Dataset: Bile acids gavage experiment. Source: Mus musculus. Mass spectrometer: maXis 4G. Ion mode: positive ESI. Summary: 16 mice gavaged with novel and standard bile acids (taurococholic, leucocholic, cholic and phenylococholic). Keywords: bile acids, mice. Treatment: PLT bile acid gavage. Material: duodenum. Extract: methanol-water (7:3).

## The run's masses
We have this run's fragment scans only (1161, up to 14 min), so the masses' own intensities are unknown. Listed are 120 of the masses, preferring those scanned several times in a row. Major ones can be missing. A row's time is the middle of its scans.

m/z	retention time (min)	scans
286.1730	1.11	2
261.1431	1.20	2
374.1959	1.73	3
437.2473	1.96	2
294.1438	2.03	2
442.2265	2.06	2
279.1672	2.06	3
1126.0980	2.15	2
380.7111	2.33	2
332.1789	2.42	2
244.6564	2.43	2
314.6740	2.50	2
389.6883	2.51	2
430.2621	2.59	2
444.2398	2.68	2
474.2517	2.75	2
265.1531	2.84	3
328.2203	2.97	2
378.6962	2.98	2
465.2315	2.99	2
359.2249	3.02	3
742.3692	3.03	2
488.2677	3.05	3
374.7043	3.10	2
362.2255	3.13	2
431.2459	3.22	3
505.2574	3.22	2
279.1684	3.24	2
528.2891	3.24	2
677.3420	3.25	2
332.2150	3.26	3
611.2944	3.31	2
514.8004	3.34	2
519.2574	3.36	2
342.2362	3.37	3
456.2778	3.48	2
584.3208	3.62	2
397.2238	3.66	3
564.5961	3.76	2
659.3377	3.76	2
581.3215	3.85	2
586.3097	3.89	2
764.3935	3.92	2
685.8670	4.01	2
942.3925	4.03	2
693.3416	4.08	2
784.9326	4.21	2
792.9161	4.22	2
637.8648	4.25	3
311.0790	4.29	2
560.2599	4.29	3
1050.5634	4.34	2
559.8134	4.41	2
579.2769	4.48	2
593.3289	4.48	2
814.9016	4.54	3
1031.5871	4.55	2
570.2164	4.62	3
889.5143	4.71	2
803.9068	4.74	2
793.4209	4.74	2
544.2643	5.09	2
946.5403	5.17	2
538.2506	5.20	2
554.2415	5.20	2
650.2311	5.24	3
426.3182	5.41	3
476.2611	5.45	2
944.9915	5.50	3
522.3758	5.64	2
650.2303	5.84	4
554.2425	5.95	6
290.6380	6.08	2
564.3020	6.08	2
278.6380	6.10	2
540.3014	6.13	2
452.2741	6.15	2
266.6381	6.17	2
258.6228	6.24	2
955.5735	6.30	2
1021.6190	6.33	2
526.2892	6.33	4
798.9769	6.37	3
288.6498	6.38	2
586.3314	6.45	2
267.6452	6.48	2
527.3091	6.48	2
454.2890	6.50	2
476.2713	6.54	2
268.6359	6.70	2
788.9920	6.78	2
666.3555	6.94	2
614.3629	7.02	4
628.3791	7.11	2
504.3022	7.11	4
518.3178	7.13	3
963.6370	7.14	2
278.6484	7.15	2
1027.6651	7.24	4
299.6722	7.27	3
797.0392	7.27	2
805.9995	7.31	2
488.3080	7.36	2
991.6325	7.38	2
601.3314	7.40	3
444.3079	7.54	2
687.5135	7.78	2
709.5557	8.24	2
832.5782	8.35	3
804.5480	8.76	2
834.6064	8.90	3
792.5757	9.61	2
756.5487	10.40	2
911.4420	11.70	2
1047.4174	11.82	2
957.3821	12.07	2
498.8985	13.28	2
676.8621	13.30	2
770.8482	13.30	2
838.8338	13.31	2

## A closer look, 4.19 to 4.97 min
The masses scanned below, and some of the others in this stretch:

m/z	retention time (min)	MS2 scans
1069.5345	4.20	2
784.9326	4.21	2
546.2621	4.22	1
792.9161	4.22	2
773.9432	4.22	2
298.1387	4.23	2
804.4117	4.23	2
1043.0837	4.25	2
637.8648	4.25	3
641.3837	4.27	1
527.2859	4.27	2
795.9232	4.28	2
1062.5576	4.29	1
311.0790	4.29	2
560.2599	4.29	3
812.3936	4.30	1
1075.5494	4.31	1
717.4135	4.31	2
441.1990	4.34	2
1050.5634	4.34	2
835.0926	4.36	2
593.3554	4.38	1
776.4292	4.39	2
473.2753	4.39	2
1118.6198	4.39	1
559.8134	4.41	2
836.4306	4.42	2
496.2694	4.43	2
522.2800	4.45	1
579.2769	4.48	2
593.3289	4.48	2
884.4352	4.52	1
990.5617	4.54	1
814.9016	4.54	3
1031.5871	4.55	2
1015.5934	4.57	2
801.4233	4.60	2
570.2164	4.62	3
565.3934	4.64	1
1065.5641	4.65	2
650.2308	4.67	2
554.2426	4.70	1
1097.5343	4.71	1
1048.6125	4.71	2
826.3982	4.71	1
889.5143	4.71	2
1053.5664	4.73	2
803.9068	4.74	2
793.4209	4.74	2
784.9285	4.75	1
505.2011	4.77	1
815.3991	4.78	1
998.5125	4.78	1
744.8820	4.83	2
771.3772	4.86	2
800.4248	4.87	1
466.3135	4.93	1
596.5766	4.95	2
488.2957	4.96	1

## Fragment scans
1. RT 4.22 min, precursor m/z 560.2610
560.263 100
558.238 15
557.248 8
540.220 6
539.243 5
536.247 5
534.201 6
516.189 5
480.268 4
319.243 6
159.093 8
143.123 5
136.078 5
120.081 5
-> Fragments with one fitting formula: 120.081 C8H10N+. Possible markers: 120.081 (phenylalanine immonium). No formula scored well. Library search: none.

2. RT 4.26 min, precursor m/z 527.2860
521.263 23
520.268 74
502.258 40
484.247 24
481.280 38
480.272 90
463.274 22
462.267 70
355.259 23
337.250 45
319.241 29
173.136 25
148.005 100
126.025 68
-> Neutral losses: CH2O2 + H2O to 463.274. No formula scored well. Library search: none.

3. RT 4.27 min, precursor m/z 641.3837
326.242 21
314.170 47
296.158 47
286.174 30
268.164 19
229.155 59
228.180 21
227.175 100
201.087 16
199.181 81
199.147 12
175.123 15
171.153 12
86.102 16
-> No formula scored well. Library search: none.

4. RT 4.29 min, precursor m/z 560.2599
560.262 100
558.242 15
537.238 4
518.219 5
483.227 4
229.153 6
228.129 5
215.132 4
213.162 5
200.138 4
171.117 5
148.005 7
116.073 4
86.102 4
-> Neutral losses: C3H6 to 518.219. Fragments with one fitting formula: 171.117 C13H15+. No formula scored well. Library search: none.

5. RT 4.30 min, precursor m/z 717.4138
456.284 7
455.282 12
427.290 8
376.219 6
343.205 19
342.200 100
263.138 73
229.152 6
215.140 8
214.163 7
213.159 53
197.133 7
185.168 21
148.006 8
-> C36H57N6O9+; most likely C36H56N6O9 as [M+H]+. No structure assigned.
Peaks: 455.282 C17H39N6O8+; 376.219 C15H30N5O6+; 215.140 C10H19N2O3+; 197.133 C15H17+

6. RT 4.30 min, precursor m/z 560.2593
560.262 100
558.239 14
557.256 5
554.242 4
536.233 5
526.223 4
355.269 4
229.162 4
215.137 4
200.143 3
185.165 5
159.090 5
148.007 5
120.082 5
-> Fragments with one fitting formula: 120.082 C8H10N+. Possible markers: 120.082 (phenylalanine immonium). No formula scored well. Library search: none.

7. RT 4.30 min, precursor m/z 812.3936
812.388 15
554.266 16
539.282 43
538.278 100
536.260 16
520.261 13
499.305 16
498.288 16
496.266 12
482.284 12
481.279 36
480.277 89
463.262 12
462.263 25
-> No formula scored well. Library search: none.

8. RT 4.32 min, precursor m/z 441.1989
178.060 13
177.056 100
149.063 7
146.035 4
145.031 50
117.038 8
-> Composition C24H29N2O6+; not identified further. This scan alone may not settle the call.

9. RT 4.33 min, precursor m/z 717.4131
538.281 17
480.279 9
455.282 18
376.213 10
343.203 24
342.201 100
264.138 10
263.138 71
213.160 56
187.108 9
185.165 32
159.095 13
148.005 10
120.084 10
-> C36H57N6O9+; most likely C36H56N6O9 as [M+H]+. No structure assigned.
Peaks: 538.281 C31H40NO7+; 455.282 C17H39N6O8+; 264.138 C18H18NO+; 263.138 C14H19N2O3+; 213.160 C11H21N2O2+; 187.108 C8H15N2O3+; 185.165 C10H21N2O+

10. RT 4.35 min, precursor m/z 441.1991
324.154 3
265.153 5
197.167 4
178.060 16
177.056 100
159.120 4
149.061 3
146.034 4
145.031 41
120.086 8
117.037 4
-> Tentative composition C24H29N2O6+. This scan alone may not settle the call.

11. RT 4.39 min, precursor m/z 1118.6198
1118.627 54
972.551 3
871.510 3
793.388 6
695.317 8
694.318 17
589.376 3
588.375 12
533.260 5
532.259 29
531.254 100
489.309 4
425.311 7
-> Tentative composition C56H84N11O13+. Some main peaks are unassigned, so the spectrum may be mixed.

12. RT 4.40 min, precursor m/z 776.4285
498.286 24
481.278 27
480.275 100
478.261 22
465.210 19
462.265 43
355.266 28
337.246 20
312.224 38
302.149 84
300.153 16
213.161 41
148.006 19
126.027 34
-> Tentative composition C41H58N7O8+.
Peaks: 465.210 C20H29N6O7+; 355.266 C13H35N6O5+; 312.224 C11H30N5O5+

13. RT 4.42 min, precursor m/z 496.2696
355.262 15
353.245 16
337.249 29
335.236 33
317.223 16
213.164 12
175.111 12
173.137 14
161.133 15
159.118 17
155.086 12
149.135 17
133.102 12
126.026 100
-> Composition C26H42NO6S+; not identified further.

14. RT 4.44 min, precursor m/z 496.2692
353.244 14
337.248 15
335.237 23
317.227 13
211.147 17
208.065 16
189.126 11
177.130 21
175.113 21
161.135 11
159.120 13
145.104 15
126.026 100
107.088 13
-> Composition C26H42NO6S+; not identified further. This scan alone may not settle the call.

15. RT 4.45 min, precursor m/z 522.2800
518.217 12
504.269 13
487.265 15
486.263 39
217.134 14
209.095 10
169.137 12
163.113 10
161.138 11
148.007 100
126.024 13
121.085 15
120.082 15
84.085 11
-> Composition C26H45NNaO6S+; not identified further. This scan alone may not settle the call.

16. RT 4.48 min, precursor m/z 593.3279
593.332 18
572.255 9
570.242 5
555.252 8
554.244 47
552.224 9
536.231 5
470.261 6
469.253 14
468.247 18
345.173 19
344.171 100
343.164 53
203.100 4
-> C33H45N4O6+; most likely C33H44N4O6 as [M+H]+. No structure assigned.

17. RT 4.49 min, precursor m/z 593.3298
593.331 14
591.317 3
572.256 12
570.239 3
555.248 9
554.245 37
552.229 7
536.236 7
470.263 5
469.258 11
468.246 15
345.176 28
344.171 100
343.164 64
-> C33H45N4O6+; most likely C33H44N4O6 as [M+H]+. No structure assigned.

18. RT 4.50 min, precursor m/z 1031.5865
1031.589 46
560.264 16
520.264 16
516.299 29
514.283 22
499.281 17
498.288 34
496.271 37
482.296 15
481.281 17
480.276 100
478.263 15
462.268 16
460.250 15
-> Tentative composition C52H91N2O14S2+.
Peaks: 1031.589 precursor; 478.263 C26H40NO5S+; 462.268 C26H40NO4S+

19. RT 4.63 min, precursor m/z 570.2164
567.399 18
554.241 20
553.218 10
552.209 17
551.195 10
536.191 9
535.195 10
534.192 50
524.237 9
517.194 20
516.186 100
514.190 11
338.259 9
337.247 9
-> Neutral losses: H2O to 552.209. No formula scored well. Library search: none.

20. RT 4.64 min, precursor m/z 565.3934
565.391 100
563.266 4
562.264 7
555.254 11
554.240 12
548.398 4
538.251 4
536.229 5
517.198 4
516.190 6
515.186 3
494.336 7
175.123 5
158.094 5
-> No formula scored well. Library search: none.

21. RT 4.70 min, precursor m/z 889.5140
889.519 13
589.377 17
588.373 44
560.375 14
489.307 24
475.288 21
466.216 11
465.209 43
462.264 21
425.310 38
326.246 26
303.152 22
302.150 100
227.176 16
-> Tentatively CC(C)CC(N)C(=O)NC(CC(C)C)C(=O)NC(C(=O)NC(C(=O)NC(Cc1ccc(O)cc1)C(=O)N1CCCC1C(=O)NC(Cc1c[nH]c2ccccc12)C(=O)O)C(C)C)C(C)C or a related isomer (C47H68N8O9, [M+H]+). Class: Polypeptides.
Peaks: 889.519 precursor; 588.373 C26H50N7O8+; 302.150 C16H20N3O3+; 227.176 C12H23N2O2+

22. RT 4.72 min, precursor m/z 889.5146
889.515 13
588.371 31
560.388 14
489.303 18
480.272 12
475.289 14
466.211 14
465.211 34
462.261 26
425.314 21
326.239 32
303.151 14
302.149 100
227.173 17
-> Tentatively CC(C)CC(N)C(=O)NC(CC(C)C)C(=O)NC(C(=O)NC(C(=O)NC(Cc1ccc(O)cc1)C(=O)N1CCCC1C(=O)NC(Cc1c[nH]c2ccccc12)C(=O)O)C(C)C)C(C)C or a related isomer (C47H68N8O9, [M+H]+). Class: Polypeptides.
Peaks: 889.515 precursor; 326.239 C12H32N5O5+; 227.173 C8H19N8+

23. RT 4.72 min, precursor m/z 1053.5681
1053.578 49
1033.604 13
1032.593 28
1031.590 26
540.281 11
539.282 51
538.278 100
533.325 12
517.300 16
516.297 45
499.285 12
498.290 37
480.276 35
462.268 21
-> Composition C52H90N2NaO14S2+; not identified further. Some main peaks are unassigned, so the spectrum may be mixed.

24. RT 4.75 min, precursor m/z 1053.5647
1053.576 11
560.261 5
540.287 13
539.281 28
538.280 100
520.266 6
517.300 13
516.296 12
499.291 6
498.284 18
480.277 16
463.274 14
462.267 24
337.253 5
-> Composition C52H90N2NaO14S2+; not identified further. Some main peaks are unassigned, so the spectrum may be mixed.

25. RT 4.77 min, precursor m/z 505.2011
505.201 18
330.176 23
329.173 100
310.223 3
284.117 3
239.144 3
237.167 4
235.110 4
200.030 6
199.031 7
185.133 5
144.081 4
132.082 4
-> Tentative composition C24H34NaO10+. This scan alone may not settle the call.
Peaks: 505.201 precursor; 329.173 C18H26NaO4+; 185.133 C14H17+

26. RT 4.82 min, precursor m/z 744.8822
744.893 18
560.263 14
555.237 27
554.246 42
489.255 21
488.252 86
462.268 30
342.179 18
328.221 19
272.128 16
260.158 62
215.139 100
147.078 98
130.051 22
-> No formula scored well. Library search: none.

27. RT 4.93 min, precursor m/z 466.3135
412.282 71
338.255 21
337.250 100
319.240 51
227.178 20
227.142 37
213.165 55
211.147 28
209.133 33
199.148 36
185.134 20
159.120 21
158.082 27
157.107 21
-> Composition C26H44NO6+; not identified further.

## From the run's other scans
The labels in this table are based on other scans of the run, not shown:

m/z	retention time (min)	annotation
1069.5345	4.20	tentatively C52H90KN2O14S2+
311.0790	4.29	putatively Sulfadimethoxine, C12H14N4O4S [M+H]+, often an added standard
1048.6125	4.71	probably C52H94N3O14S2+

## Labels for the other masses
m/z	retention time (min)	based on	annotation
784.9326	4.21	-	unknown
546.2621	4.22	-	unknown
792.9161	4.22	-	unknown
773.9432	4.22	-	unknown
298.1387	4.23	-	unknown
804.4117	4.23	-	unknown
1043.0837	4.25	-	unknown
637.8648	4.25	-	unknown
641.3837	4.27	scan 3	unknown
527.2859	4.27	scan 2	unknown
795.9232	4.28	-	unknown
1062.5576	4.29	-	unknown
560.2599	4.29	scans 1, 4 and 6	unknown
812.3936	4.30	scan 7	unknown
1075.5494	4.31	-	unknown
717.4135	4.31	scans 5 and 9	probably C36H56N6O9 [M+H]+
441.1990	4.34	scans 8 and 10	probably C24H29N2O6+
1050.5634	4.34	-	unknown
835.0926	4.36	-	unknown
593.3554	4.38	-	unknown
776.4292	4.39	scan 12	tentatively C41H58N7O8+
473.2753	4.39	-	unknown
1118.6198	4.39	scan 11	tentatively C56H84N11O13+ (the spectrum may be mixed)
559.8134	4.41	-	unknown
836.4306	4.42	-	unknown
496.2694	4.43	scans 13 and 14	probably C26H42NO6S+
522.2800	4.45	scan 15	probably C26H45NNaO6S+
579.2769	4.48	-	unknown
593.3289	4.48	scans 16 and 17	probably C33H44N4O6 [M+H]+
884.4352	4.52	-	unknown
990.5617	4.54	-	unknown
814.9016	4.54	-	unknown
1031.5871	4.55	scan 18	tentatively C52H91N2O14S2+
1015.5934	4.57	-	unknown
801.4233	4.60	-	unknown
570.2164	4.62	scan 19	unknown
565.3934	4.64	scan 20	unknown
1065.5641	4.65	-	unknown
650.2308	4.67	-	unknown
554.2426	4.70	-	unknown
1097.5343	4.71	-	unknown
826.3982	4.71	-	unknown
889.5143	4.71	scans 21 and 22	tentatively CC(C)CC(N)C(=O)NC(CC(C)C)C(=O)NC(C(=O)NC(C(=O)NC(Cc1ccc(O)cc1)C(=O)N1CCCC1C(=O)NC(Cc1c[nH]c2ccccc12)C(=O)O)C(C)C)C(C)C or an isomer, C47H68N8O9 [M+H]+
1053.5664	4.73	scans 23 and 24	probably C52H90N2NaO14S2+ (the spectrum may be mixed)
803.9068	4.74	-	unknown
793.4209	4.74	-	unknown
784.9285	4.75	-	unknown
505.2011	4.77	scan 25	tentatively C24H34NaO10+
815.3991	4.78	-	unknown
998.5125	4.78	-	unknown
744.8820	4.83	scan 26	unknown
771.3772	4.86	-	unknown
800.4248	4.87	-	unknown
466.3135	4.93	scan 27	probably C26H44NO6+
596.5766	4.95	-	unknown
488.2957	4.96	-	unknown